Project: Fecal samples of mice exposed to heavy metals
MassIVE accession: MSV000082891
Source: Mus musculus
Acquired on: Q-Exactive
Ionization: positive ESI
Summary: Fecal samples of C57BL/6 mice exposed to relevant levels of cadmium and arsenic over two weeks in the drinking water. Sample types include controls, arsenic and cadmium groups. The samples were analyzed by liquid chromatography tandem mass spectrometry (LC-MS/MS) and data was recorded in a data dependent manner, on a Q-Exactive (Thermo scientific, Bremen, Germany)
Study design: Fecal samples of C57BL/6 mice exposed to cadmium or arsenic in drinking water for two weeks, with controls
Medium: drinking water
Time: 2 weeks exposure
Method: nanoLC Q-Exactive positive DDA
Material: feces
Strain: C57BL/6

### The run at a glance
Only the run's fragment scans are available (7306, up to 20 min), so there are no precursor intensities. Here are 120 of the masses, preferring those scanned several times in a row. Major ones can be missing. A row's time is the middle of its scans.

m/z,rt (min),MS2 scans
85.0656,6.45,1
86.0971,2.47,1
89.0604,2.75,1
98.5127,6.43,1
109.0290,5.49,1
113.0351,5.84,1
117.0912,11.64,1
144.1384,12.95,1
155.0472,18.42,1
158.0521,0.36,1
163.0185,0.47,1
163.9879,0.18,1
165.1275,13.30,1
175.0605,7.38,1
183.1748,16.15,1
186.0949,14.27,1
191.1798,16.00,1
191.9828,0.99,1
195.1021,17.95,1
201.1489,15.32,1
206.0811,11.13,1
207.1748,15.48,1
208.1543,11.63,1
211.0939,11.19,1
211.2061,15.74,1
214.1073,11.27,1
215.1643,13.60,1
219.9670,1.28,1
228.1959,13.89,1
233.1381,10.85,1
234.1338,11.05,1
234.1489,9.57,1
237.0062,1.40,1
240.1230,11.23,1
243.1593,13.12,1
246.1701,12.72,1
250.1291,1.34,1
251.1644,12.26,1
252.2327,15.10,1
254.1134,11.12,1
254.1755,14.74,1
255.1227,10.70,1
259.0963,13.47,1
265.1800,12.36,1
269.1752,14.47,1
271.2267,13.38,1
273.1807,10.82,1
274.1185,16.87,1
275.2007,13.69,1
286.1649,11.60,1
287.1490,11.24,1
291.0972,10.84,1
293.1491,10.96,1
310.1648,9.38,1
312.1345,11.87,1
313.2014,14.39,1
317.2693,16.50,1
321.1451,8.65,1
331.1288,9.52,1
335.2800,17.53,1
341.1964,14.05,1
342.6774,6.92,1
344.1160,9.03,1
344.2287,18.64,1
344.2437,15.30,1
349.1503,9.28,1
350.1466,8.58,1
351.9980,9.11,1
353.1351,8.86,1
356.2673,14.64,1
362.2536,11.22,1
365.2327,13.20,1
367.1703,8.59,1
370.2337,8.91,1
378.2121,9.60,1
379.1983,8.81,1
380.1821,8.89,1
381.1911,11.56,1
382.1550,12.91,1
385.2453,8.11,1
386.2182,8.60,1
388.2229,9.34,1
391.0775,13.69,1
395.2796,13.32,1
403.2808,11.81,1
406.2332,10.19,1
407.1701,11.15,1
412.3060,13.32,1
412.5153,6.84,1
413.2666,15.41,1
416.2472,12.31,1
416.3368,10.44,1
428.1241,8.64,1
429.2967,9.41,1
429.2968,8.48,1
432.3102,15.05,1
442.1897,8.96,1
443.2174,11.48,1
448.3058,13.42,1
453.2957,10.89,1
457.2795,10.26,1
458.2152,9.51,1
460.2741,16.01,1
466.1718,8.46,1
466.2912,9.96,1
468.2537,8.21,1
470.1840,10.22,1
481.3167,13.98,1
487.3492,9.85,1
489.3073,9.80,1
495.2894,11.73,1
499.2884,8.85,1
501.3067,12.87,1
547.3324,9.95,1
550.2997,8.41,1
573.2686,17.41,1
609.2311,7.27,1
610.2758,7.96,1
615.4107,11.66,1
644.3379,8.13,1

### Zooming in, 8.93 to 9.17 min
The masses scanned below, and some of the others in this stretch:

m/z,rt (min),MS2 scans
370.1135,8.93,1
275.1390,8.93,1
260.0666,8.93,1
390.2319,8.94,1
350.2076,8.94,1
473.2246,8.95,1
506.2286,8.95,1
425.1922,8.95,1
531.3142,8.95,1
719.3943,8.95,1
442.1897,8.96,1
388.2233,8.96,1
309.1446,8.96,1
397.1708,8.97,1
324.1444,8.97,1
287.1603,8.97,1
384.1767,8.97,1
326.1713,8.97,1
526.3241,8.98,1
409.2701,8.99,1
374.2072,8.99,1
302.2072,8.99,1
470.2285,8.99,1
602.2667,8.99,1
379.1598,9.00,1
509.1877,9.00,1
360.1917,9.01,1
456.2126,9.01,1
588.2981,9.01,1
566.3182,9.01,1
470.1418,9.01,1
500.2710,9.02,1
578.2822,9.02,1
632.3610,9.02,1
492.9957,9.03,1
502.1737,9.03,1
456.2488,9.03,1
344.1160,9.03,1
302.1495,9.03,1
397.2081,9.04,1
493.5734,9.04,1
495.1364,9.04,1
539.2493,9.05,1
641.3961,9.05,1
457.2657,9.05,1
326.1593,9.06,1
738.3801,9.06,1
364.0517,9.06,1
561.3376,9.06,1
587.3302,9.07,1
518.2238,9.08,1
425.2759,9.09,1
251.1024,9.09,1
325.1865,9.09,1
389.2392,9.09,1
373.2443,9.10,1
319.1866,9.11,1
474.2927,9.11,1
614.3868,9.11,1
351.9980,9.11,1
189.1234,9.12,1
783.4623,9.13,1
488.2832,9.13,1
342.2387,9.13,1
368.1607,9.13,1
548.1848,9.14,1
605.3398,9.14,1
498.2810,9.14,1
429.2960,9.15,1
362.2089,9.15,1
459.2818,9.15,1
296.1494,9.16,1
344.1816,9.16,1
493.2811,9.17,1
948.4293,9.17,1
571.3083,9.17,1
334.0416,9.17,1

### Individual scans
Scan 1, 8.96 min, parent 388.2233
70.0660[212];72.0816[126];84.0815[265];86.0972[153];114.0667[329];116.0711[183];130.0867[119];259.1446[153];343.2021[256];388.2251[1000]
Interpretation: Precursor loses CH3NO to 343.2021. By mass alone: 116.0711 C5H10NO2+, 86.0972 C5H12N+, 84.0815 C5H10N+, 72.0816 C4H10N+, 70.0660 C4H8N+. Often a marker: 84.0815 (lysine or pipecolate immonium), 70.0660 (proline immonium); isomers are possible. Candidate ion formulas, none certain: C21H30N3O4+, score 0.48.

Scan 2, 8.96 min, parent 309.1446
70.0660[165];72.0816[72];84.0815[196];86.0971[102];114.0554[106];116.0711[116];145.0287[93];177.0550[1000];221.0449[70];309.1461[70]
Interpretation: Tentative composition C15H21N2O5+. Estimated probability 0.87.
Assigned peaks:
  309.1461 C15H21N2O5+ precursor
  221.0449 C11H9O5+ (C4H12N2 lost)
  177.0550 C10H9O3+
  145.0287 C9H5O2+
  116.0711 C5H10NO2+
  114.0554 C5H8NO2+
  86.0971 C5H12N+
  84.0815 C5H10N+
  72.0816 C4H10N+
  70.0660 C4H8N+

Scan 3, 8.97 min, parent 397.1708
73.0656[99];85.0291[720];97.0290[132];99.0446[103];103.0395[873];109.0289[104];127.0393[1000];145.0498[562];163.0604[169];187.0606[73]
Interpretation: Ion C16H29O11+, likely [M+H]+ of C16H28O11; structure open. Estimated probability 0.96. Class: Saccharolipids.
Assigned peaks:
  187.0606 C8H11O5+
  163.0604 C6H11O5+
  145.0498 C6H9O4+
  127.0393 C6H7O3+
  109.0289 C6H5O2+
  103.0395 C4H7O3+
  99.0446 C5H7O2+
  97.0290 C5H5O2+
  85.0291 C4H5O2+
  73.0656 C4H9O+

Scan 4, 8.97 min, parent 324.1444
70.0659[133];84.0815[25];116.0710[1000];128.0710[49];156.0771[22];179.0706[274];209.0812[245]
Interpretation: Tentative composition C16H22NO6+. Estimated probability 0.81. Class: Carboxylic acids and derivatives.
Assigned peaks:
  209.0812 C11H13O4+
  179.0706 C10H11O3+
  128.0710 C6H10NO2+
  116.0710 C5H10NO2+
  70.0659 C4H8N+

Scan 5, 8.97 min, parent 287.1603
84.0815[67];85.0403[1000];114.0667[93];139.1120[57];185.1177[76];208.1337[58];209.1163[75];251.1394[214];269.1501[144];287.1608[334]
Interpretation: Tentative composition C13H23N2O5+. Estimated probability 0.72.
Assigned peaks:
  287.1608 C13H23N2O5+ precursor
  269.1501 C13H21N2O4+ (H2O lost)
  251.1394 C13H19N2O3+ (2 H2O lost)
  208.1337 C12H18NO2+ (CH5NO3 lost)
  185.1177 C10H17O3+
  139.1120 C9H15O+
  85.0403 C3H5N2O+
  84.0815 C5H10N+

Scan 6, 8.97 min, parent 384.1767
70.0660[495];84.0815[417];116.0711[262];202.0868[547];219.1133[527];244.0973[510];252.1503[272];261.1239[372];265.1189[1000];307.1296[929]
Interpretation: Composition C17H26N3O7+; not identified further. Estimated probability 0.94. Class: Carboxylic acids and derivatives.
Assigned peaks:
  307.1296 C15H19N2O5+ (C2H7NO2 lost)
  265.1189 C13H17N2O4+
  261.1239 C14H17N2O3+
  252.1503 C16H18N3+
  244.0973 C14H14NO3+
  219.1133 C12H15N2O2+
  202.0868 C12H12NO2+
  116.0711 C5H10NO2+
  84.0815 C5H10N+
  70.0660 C4H8N+

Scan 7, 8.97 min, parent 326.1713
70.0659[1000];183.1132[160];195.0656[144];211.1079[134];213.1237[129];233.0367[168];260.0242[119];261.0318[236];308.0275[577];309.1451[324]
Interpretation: Ion C15H24N3O5+, likely [M+H]+ of C15H23N3O5; structure open. Estimated probability 0.96.
Assigned peaks:
  309.1451 C15H21N2O5+ (NH3 lost)
  213.1237 C10H17N2O3+
  211.1079 C10H15N2O3+
  195.0656 C10H11O4+
  183.1132 C9H15N2O2+
  70.0659 C4H8N+

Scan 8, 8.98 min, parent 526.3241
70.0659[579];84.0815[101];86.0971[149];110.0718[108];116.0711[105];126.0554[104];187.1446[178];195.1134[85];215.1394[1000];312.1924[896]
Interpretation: Ion C25H44N5O7+, likely [M+H]+ of C25H43N5O7; structure open. Estimated probability 0.91. Class: Polypeptides.
Assigned peaks:
  312.1924 C15H26N3O4+
  215.1394 C10H19N2O3+
  195.1134 C10H15N2O2+
  187.1446 C9H19N2O2+
  126.0554 C6H8NO2+
  116.0711 C5H10NO2+
  110.0718 C5H8N3+
  86.0971 C5H12N+
  84.0815 C5H10N+
  70.0659 C4H8N+

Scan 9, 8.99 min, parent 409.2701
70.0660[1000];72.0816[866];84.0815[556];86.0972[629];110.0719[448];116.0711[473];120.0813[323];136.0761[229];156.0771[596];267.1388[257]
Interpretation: Ion C22H37N2O5+, likely [M+H]+ of C22H36N2O5; structure open. Estimated probability 0.79.
Assigned peaks:
  136.0761 C8H10NO+
  120.0813 C8H10N+
  116.0711 C5H10NO2+
  86.0972 C5H12N+
  84.0815 C5H10N+
  72.0816 C4H10N+
  70.0660 C4H8N+

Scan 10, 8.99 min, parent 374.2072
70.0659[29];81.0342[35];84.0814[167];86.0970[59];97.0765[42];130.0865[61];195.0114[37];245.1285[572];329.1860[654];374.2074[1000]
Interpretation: Tentative composition C20H28N3O4+. Estimated probability 0.57.
Assigned peaks:
  374.2074 C20H28N3O4+ precursor
  329.1860 C19H25N2O3+ (CH3NO lost)
  245.1285 C14H17N2O2+
  130.0865 C6H12NO2+
  97.0765 C5H9N2+
  86.0970 C5H12N+
  84.0814 C5H10N+
  81.0342 C5H5O+
  70.0659 C4H8N+

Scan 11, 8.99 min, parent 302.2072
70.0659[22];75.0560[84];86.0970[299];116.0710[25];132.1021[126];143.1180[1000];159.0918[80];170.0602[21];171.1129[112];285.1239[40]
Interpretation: Ion C14H28N3O4+, likely [M+H]+ of C14H27N3O4; structure open. Estimated probability 0.97.
Structure candidates for C14H27N3O4 [M+H]+, most likely first:
  CC(C)CC(N)C(=O)NCC(=O)NC(CC(C)C)C(=O)O 13%
  Leu-Gly-Ile, CCC(C)C(NC(=O)CNC(=O)C(N)CC(C)C)C(=O)O 8%
  Ile-Gly-Leu, CCC(C)C(N)C(=O)NCC(=O)NC(CC(C)C)C(=O)O 7%
  Ile-Gly-Ile, CCC(C)C(N)C(=O)NCC(=O)NC(C(=O)O)C(C)CC 5%
  something else 67%
Assigned peaks:
  171.1129 C8H15N2O2+
  159.0918 C10H11N2+
  143.1180 C7H15N2O+
  132.1021 C6H14NO2+
  86.0970 C5H12N+
  75.0560 C2H7N2O+

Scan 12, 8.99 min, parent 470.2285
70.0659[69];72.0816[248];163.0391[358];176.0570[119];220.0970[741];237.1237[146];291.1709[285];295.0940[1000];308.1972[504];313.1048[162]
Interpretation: [M+H]+ of C25H31N3O6; a weak lead is NCCCCN(CCCNC(=O)C=Cc1ccc(O)c(O)c1)C(=O)C=Cc1ccc(O)c(O)c1 or something close to it. Estimated probability 0.51.
Structure candidates for C25H31N3O6 [M+H]+, most likely first:
  NCCCCN(CCCNC(=O)C=Cc1ccc(O)c(O)c1)C(=O)C=Cc1ccc(O)c(O)c1 11%
  NCCCCNCCCN(C(=O)C=Cc1ccc(O)c(O)c1)C(=O)C=Cc1ccc(O)c(O)c1 4%
  NCCCN(CCCCNC(=O)C=Cc1ccc(O)c(O)c1)C(=O)C=Cc1ccc(O)c(O)c1 3%
  something else 82%
Assigned peaks:
  308.1972 C16H26N3O3+
  295.0940 C13H15N2O6+
  291.1709 C16H23N2O3+
  237.1237 C12H17N2O3+
  220.0970 C12H14NO3+
  176.0570 C6H10NO5+
  163.0391 C9H7O3+
  72.0816 C4H10N+
  70.0659 C4H8N+

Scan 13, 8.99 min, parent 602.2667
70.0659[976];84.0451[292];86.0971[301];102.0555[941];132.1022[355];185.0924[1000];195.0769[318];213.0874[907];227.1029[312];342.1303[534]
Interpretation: Ion C25H40N5O12+, likely [M+H]+ of C25H39N5O12; structure open. Estimated probability 0.98. Class: Polypeptides.
Structure candidates for C25H39N5O12 [M+H]+, most likely first:
  CC(C)CC(NC(=O)C(CCC(=O)O)NC(=O)C(CCC(=O)O)NC(=O)C1CCCN1C(=O)C(N)CC(=O)O)C(=O)O (in silico) 5%
  CCC(C)C(NC(=O)C(CCC(=O)O)NC(=O)C(CCC(=O)O)NC(=O)C1CCCN1C(=O)C(N)CC(=O)O)C(=O)O (in silico) 5%
  something else 90%
Assigned peaks:
  342.1303 C14H20N3O7+
  227.1029 C10H15N2O4+
  213.0874 C9H13N2O4+
  195.0769 C9H11N2O3+
  185.0924 C8H13N2O3+
  132.1022 C6H14NO2+
  102.0555 C4H8NO2+
  86.0971 C5H12N+
  84.0451 C4H6NO+
  70.0659 C4H8N+

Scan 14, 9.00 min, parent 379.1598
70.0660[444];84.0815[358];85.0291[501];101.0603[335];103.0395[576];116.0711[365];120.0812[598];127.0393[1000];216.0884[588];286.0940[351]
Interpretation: By mass alone: 120.0812 C8H10N+, 116.0711 C5H10NO2+, 103.0395 C4H7O3+, 101.0603 C5H9O2+, 85.0291 C4H5O2+, 84.0815 C5H10N+, 70.0660 C4H8N+. Often a marker: 120.0812 (phenylalanine immonium), 84.0815 (lysine or pipecolate immonium), 70.0660 (proline immonium); isomers are possible.

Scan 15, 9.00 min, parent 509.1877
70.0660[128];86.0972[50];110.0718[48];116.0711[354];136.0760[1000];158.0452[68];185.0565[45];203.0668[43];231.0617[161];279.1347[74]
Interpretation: Ion C22H29N4O10+, likely [M+H]+ of C22H28N4O10; structure open. Estimated probability 0.99.
Structure candidates for C22H28N4O10 [M+H]+, most likely first:
  NC(CC(=O)O)C(=O)NC(CC(=O)O)C(=O)NC(Cc1ccc(O)cc1)C(=O)N1CCCC1C(=O)O (in silico) 22%
  something else 78%
Assigned peaks:
  279.1347 C14H19N2O4+
  231.0617 C8H11N2O6+
  203.0668 C7H11N2O5+
  185.0565 C7H9N2O4+
  158.0452 C6H8NO4+
  136.0760 C8H10NO+
  116.0711 C5H10NO2+
  110.0718 C5H8N3+
  86.0972 C5H12N+
  70.0660 C4H8N+

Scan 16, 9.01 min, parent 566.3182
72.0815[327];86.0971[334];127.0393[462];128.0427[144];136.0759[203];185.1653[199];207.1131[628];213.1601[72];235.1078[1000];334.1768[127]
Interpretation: Ion C27H44N5O8+, likely [M+H]+ of C27H43N5O8; structure open. Estimated probability 0.98. Class: Polypeptides.
Structure candidates for C27H43N5O8 [M+H]+, most likely first:
  CCC(C)C(NC(=O)C(NC(=O)C(Cc1ccc(O)cc1)NC(=O)C(C)N)C(C)C)C(=O)NC(C(=O)O)C(C)O (in silico) 13%
  something else 87%
Assigned peaks:
  334.1768 C17H24N3O4+
  235.1078 C12H15N2O3+
  213.1601 C11H21N2O2+
  207.1131 C11H15N2O2+
  185.1653 C10H21N2O+
  136.0759 C8H10NO+
  127.0393 C6H7O3+
  86.0971 C5H12N+
  72.0815 C4H10N+

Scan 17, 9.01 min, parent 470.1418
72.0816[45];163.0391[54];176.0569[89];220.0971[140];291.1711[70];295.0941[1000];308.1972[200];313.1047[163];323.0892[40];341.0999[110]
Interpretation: Ion C20H20N7O7+, likely [M+H]+ of C20H19N7O7; structure open. Estimated probability 0.95. Class: Carboxylic acids and derivatives.
Structure candidates for C20H19N7O7 [M+H]+, most likely first:
  N=c1nc(O)c2nc(CN(C=O)c3ccc(C(=O)NC(CCC(=O)O)C(=O)O)cc3)cnc2[nH]1 45%
  something else 55%
Assigned peaks:
  341.0999 C15H13N6O4+
  220.0971 C12H14NO3+
  163.0391 C9H7O3+
  72.0816 C4H10N+

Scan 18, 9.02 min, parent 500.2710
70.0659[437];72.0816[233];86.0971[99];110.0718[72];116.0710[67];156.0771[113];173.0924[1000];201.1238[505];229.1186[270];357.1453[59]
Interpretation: Ion C22H38N5O8+, likely [M+H]+ of C22H37N5O8; structure open. Estimated probability 0.97.
Structure candidates for C22H37N5O8 [M+H]+, most likely first:
  CC(C)CC(NC(=O)C(N)CC(=O)O)C(=O)NC(C(=O)N1CCCC1C(=O)NCC(=O)O)C(C)C (in silico) 6%
  CC(C)CC(N)C(=O)NC(CC(=O)O)C(=O)NC(C(=O)N1CCCC1C(=O)NCC(=O)O)C(C)C (in silico) 4%
  something else 90%
Assigned peaks:
  357.1453 C19H21N2O5+
  229.1186 C10H17N2O4+
  201.1238 C9H17N2O3+
  173.0924 C7H13N2O3+
  156.0771 C6H10N3O2+
  116.0710 C5H10NO2+
  110.0718 C5H8N3+
  86.0971 C5H12N+
  72.0816 C4H10N+
  70.0659 C4H8N+

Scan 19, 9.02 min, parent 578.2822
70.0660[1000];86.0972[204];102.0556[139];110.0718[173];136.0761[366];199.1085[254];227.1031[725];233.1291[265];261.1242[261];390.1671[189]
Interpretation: Ion C27H40N5O9+, likely [M+H]+ of C27H39N5O9; structure open. Estimated probability 0.99. Class: Polypeptides.
Assigned peaks:
  390.1671 C19H24N3O6+
  261.1242 C14H17N2O3+
  233.1291 C13H17N2O2+
  227.1031 C10H15N2O4+
  199.1085 C9H15N2O3+
  136.0761 C8H10NO+
  110.0718 C5H8N3+
  102.0556 C4H8NO2+
  86.0972 C5H12N+
  70.0660 C4H8N+

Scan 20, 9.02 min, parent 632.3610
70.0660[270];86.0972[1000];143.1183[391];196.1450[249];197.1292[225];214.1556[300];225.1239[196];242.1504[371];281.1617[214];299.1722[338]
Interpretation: Tentative composition C27H50N7O10+. Another ion of the same compound would help confirm this. Estimated probability 0.63.
Assigned peaks:
  242.1504 C11H20N3O3+
  225.1239 C11H17N2O3+
  214.1556 C10H20N3O2+
  197.1292 C10H17N2O2+
  196.1450 C10H18N3O+
  143.1183 C7H15N2O+
  86.0972 C5H12N+
  70.0660 C4H8N+

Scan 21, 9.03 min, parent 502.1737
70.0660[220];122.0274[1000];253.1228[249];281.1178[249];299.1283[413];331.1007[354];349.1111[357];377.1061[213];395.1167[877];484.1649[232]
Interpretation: Precursor loses H2O to 484.1649. By mass alone: 70.0660 C4H8N+. Often a marker: 70.0660 (proline immonium); isomers are possible.

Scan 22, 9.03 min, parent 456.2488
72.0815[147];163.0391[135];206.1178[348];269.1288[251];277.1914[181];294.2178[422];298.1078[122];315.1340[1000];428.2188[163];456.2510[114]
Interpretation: Tentative composition C25H34N3O5+. Estimated probability 0.52.
Structure candidates for C25H33N3O5 [M+H]+, most likely first:
  NCCCCN(CCCNC(=O)CCc1ccc(O)cc1)C(=O)C=Cc1ccc(O)c(O)c1 (in silico) 8%
  O=C(C=Cc1ccc(O)c(O)c1)NCCCCNCCCNC(=O)CCc1ccc(O)cc1 (in silico) 3%
  something else 89%
Assigned peaks:
  456.2510 C25H34N3O5+ precursor
  428.2188 C23H30N3O5+ (C2H4 lost)
  315.1340 C17H19N2O4+
  298.1078 C17H16NO4+
  294.2178 C16H28N3O2+
  277.1914 C16H25N2O2+
  269.1288 C16H17N2O2+
  206.1178 C12H16NO2+
  163.0391 C9H7O3+
  72.0815 C4H10N+

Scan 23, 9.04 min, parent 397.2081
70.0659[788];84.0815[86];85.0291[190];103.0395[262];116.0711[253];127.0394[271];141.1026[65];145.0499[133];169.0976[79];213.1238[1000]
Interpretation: Ion C18H29N4O6+, likely [M+H]+ of C18H28N4O6; structure open. Estimated probability 0.95. Class: Polypeptides.
Structure candidates for C18H28N4O6 [M+H]+, most likely first:
  CC(=O)NC(C)C(=O)NC(C)C(=O)N1CCCC1C(=O)N1CCCC1C(=O)O (in silico) 13%
  something else 87%
Assigned peaks:
  213.1238 C10H17N2O3+
  169.0976 C8H13N2O2+
  145.0499 C6H9O4+
  141.1026 C7H13N2O+
  127.0394 C6H7O3+
  116.0711 C5H10NO2+
  103.0395 C4H7O3+
  85.0291 C4H5O2+
  84.0815 C5H10N+
  70.0659 C4H8N+

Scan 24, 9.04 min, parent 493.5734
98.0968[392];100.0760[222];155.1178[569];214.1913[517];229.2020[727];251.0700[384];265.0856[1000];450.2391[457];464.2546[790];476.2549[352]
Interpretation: By mass alone: 98.0968 C6H12N+.

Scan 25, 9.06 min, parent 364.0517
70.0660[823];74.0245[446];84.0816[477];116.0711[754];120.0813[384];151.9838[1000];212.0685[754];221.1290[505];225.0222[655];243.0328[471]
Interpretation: By mass alone: 120.0813 C8H10N+, 116.0711 C5H10NO2+, 84.0816 C5H10N+, 74.0245 C2H4NO2+, 70.0660 C4H8N+. Often a marker: 120.0813 (phenylalanine immonium), 84.0816 (lysine or pipecolate immonium), 70.0660 (proline immonium); isomers are possible. Candidate ion formulas, none certain: C13H18NO7S2+, score 0.21.

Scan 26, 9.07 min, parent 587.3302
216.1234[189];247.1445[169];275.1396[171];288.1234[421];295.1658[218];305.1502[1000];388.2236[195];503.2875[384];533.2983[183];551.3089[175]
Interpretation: Tentative composition C27H47N4O10+. Another ion of the same compound would help confirm this. Estimated probability 0.53.
Assigned peaks:
  551.3089 C27H43N4O8+ (2 H2O lost)
  533.2983 C27H41N4O7+ (3 H2O lost)
  388.2236 C18H32N2O7+•
  305.1502 C16H21N2O4+
  295.1658 C15H23N2O4+
  288.1234 C16H18NO4+
  275.1396 C15H19N2O3+
  247.1445 C14H19N2O2+
  216.1234 C10H18NO4+

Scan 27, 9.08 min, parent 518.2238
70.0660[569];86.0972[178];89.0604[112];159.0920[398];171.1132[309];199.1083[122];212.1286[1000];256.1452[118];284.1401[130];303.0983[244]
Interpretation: By mass alone: 159.0920 C10H11N2+, 89.0604 C4H9O2+, 86.0972 C5H12N+, 70.0660 C4H8N+. Often a marker: 159.0920 (tryptophan immonium), 86.0972 (leucine or isoleucine immonium), 70.0660 (proline immonium); isomers are possible.

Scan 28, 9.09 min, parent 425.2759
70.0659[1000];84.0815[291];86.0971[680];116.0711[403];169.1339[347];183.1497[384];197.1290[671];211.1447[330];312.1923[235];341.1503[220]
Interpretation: Ion C21H37N4O5+, likely [M+H]+ of C21H36N4O5; structure open. Estimated probability 0.99.
Assigned peaks:
  312.1923 C15H26N3O4+
  211.1447 C11H19N2O2+
  197.1290 C10H17N2O2+
  183.1497 C10H19N2O+
  169.1339 C9H17N2O+
  116.0711 C5H10NO2+
  86.0971 C5H12N+
  84.0815 C5H10N+
  70.0659 C4H8N+

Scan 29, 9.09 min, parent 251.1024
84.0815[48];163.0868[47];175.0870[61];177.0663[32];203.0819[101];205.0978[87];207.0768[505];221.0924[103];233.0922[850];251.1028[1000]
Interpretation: Composition C12H15N2O4+; not identified further. Estimated probability 0.99.
Assigned peaks:
  251.1028 C12H15N2O4+ precursor
  233.0922 C12H13N2O3+ (H2O lost)
  221.0924 C11H13N2O3+ (CH2O lost)
  207.0768 C10H11N2O3+ (C2H4O lost)
  205.0978 C11H13N2O2+ (CH2O2 lost)
  203.0819 C11H11N2O2+ (CH4O2 lost)
  175.0870 C10H11N2O+ (C2H4O3 lost)
  163.0868 C9H11N2O+ (C3H4O3 lost)
  84.0815 C5H10N+

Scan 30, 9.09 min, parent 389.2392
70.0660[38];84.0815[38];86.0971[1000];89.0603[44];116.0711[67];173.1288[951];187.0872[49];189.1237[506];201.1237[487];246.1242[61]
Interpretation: Ion C17H33N4O6+, likely [M+H]+ of C17H32N4O6; structure open. Estimated probability 0.97. Class: Polypeptides.
Structure candidates for C17H32N4O6 [M+H]+, most likely first:
  CC(C)CC(NC(=O)C(N)CO)C(=O)NC(CC(C)C)C(=O)NCC(=O)O (in silico) 12%
  CCC(C)C(NC(=O)C(N)CO)C(=O)NC(CC(C)C)C(=O)NCC(=O)O (in silico) 3%
  something else 85%
Assigned peaks:
  201.1237 C9H17N2O3+
  189.1237 C8H17N2O3+
  187.0872 C11H11N2O+
  173.1288 C8H17N2O2+
  116.0711 C5H10NO2+
  89.0603 C4H9O2+
  86.0971 C5H12N+

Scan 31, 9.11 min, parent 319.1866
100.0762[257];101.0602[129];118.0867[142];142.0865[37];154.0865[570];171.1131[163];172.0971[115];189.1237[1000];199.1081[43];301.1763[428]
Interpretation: Ion C14H27N2O6+, likely [M+H]+ of C14H26N2O6; structure open. Estimated probability 0.98.
Structure candidates for C14H26N2O6 [M+H]+, most likely first:
  CC(C)(CO)C(O)C(=O)NCCC(=O)NCCCCC(=O)O (in silico) 11%
  something else 89%
Assigned peaks:
  301.1763 C14H25N2O5+ (H2O lost)
  199.1081 C9H15N2O3+
  189.1237 C8H17N2O3+
  172.0971 C8H14NO3+
  171.1131 C8H15N2O2+
  154.0865 C8H12NO2+
  118.0867 C5H12NO2+
  101.0602 C5H9O2+
  100.0762 C5H10NO+

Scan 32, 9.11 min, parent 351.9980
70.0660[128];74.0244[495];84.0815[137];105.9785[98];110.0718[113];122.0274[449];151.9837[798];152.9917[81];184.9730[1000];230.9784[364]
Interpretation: By mass alone: 84.0815 C5H10N+, 74.0244 C2H4NO2+, 70.0660 C4H8N+. Candidate ion formulas, none certain: C14H11ClN3O2S2+, score 0.29; C10H10NO11S+, score 0.15.

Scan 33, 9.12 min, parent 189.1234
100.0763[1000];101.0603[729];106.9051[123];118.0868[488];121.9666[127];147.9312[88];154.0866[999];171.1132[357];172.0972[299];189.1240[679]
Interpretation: Composition C8H17N2O3+; not identified further. Estimated probability 1.00.
Assigned peaks:
  189.1240 C8H17N2O3+ precursor
  172.0972 C8H14NO3+ (NH3 lost)
  171.1132 C8H15N2O2+ (H2O lost)
  154.0866 C8H12NO2+ (H2O + NH3 lost)
  118.0868 C5H12NO2+ (C3H5NO lost)
  101.0603 C5H9O2+ (C3H8N2O lost)
  100.0763 C5H10NO+ (C3H7NO2 lost)

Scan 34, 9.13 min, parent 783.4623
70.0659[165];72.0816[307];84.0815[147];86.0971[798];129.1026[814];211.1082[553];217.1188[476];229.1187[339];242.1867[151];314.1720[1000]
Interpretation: By mass alone: 86.0971 C5H12N+, 84.0815 C5H10N+, 72.0816 C4H10N+, 70.0659 C4H8N+. Often a marker: 86.0971 (leucine or isoleucine immonium), 70.0659 (proline immonium); isomers are possible.

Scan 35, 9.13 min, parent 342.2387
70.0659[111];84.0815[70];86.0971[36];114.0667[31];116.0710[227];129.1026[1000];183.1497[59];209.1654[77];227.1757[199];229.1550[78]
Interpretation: Ion C17H32N3O4+, likely [M+H]+ of C17H31N3O4; structure open. Estimated probability 0.97.
Structure candidates for C17H31N3O4 [M+H]+, most likely first:
  Ile-Ile-Pro, CCC(C)C(N)C(=O)NC(C(=O)N1CCCC1C(=O)O)C(C)CC 9%
  Ile-Leu-Pro, CCC(C)C(N)C(=O)NC(CC(C)C)C(=O)N1CCCC1C(=O)O 5%
  Leu-Ile-Pro, CCC(C)C(NC(=O)C(N)CC(C)C)C(=O)N1CCCC1C(=O)O 5%
  Leu-Leu-Pro, CC(C)CC(N)C(=O)NC(CC(C)C)C(=O)N1CCCC1C(=O)O 4%
  something else 77%
Assigned peaks:
  229.1550 C11H21N2O3+
  227.1757 C12H23N2O2+
  209.1654 C12H21N2O+
  183.1497 C10H19N2O+
  129.1026 C6H13N2O+
  116.0710 C5H10NO2+
  84.0815 C5H10N+
  70.0659 C4H8N+

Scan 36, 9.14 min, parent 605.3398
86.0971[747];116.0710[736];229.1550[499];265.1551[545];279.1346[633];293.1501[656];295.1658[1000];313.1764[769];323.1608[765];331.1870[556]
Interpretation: Ion C27H49N4O11+, likely [M+H]+ of C27H48N4O11; structure open. Estimated probability 0.91. Class: Carboxylic acids and derivatives.
Assigned peaks:
  331.1870 C15H27N2O6+
  323.1608 C16H23N2O5+
  313.1764 C15H25N2O5+
  295.1658 C15H23N2O4+
  293.1501 C15H21N2O4+
  279.1346 C14H19N2O4+
  265.1551 C14H21N2O3+
  229.1550 C11H21N2O3+
  116.0710 C5H10NO2+
  86.0971 C5H12N+

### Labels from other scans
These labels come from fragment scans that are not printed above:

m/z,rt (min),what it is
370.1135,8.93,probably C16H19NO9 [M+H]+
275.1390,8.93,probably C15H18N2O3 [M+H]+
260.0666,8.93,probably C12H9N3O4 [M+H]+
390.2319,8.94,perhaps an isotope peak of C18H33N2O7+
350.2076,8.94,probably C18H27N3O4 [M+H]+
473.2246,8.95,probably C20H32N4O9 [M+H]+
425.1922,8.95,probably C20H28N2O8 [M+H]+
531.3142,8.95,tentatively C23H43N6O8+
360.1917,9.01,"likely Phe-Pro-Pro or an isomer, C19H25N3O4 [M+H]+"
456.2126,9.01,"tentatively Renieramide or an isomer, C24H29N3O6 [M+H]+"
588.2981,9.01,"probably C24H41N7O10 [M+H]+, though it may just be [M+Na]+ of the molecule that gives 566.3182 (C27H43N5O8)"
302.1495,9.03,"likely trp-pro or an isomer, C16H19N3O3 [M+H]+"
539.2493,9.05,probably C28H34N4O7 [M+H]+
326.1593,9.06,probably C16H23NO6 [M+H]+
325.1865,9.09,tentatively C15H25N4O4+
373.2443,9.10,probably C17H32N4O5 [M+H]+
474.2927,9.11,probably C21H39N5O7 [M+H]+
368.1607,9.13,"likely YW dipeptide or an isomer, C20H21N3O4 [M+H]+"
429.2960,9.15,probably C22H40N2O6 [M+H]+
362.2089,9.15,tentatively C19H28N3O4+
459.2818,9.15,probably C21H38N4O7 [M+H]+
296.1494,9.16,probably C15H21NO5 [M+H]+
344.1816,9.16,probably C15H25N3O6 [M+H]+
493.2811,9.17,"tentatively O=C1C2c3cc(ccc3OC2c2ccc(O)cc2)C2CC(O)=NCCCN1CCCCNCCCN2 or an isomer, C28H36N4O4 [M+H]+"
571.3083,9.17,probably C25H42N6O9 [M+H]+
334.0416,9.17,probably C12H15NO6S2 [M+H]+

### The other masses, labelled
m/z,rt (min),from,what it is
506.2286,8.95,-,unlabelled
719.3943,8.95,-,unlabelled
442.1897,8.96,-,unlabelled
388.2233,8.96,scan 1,unlabelled
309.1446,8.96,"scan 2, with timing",probably [M+H-NH3]+ of the molecule that gives 326.1713 (C15H23N3O5)
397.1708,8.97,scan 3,probably C16H28O11 [M+H]+
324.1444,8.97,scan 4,tentatively C16H22NO6+
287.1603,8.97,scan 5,tentatively C13H23N2O5+
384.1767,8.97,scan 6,C17H26N3O7+
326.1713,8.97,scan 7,probably C15H23N3O5 [M+H]+
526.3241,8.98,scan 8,probably C25H43N5O7 [M+H]+
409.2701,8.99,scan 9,probably C22H36N2O5 [M+H]+
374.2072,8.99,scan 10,tentatively C20H28N3O4+
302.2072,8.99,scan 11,probably C14H27N3O4 [M+H]+
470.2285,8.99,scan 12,"tentatively NCCCCN(CCCNC(=O)C=Cc1ccc(O)c(O)c1)C(=O)C=Cc1ccc(O)c(O)c1 or an isomer, C25H31N3O6 [M+H]+"
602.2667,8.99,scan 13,probably C25H39N5O12 [M+H]+
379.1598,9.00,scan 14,unlabelled
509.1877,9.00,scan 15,probably C22H28N4O10 [M+H]+
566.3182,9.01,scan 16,probably C27H43N5O8 [M+H]+
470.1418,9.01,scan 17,probably C20H19N7O7 [M+H]+
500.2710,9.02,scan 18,probably C22H37N5O8 [M+H]+
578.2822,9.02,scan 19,probably C27H39N5O9 [M+H]+
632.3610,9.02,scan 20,tentatively C27H50N7O10+
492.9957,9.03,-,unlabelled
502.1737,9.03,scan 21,unlabelled
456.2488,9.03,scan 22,tentatively C25H34N3O5+
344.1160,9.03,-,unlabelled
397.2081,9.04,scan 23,probably C18H28N4O6 [M+H]+
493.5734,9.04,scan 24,unlabelled
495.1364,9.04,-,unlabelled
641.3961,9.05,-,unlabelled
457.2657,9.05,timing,probably [M+H-NH3]+ of the molecule that gives 474.2927 (C21H39N5O7)
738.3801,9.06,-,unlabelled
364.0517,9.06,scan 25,unlabelled
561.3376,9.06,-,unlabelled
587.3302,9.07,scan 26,tentatively C27H47N4O10+
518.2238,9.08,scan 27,unlabelled
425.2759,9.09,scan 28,probably C21H36N4O5 [M+H]+
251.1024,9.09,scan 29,C12H15N2O4+
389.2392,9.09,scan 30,probably C17H32N4O6 [M+H]+
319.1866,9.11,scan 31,probably C14H26N2O6 [M+H]+
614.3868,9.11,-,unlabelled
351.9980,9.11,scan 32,unlabelled
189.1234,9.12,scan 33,C8H17N2O3+
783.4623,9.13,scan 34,unlabelled
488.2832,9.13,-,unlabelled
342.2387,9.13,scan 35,probably C17H31N3O4 [M+H]+
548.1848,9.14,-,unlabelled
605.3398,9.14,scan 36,probably C27H48N4O11 [M+H]+
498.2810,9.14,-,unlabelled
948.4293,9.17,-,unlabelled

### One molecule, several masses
- At 8.97 min, 2 masses probably come from one molecule, C15H23N3O5: 326.1713 [M+H]+ and 309.1446 [M+H-NH3]+.
- At 9.11 min, 2 masses probably come from one molecule, C21H39N5O7: 474.2927 [M+H]+ and 457.2657 [M+H-NH3]+.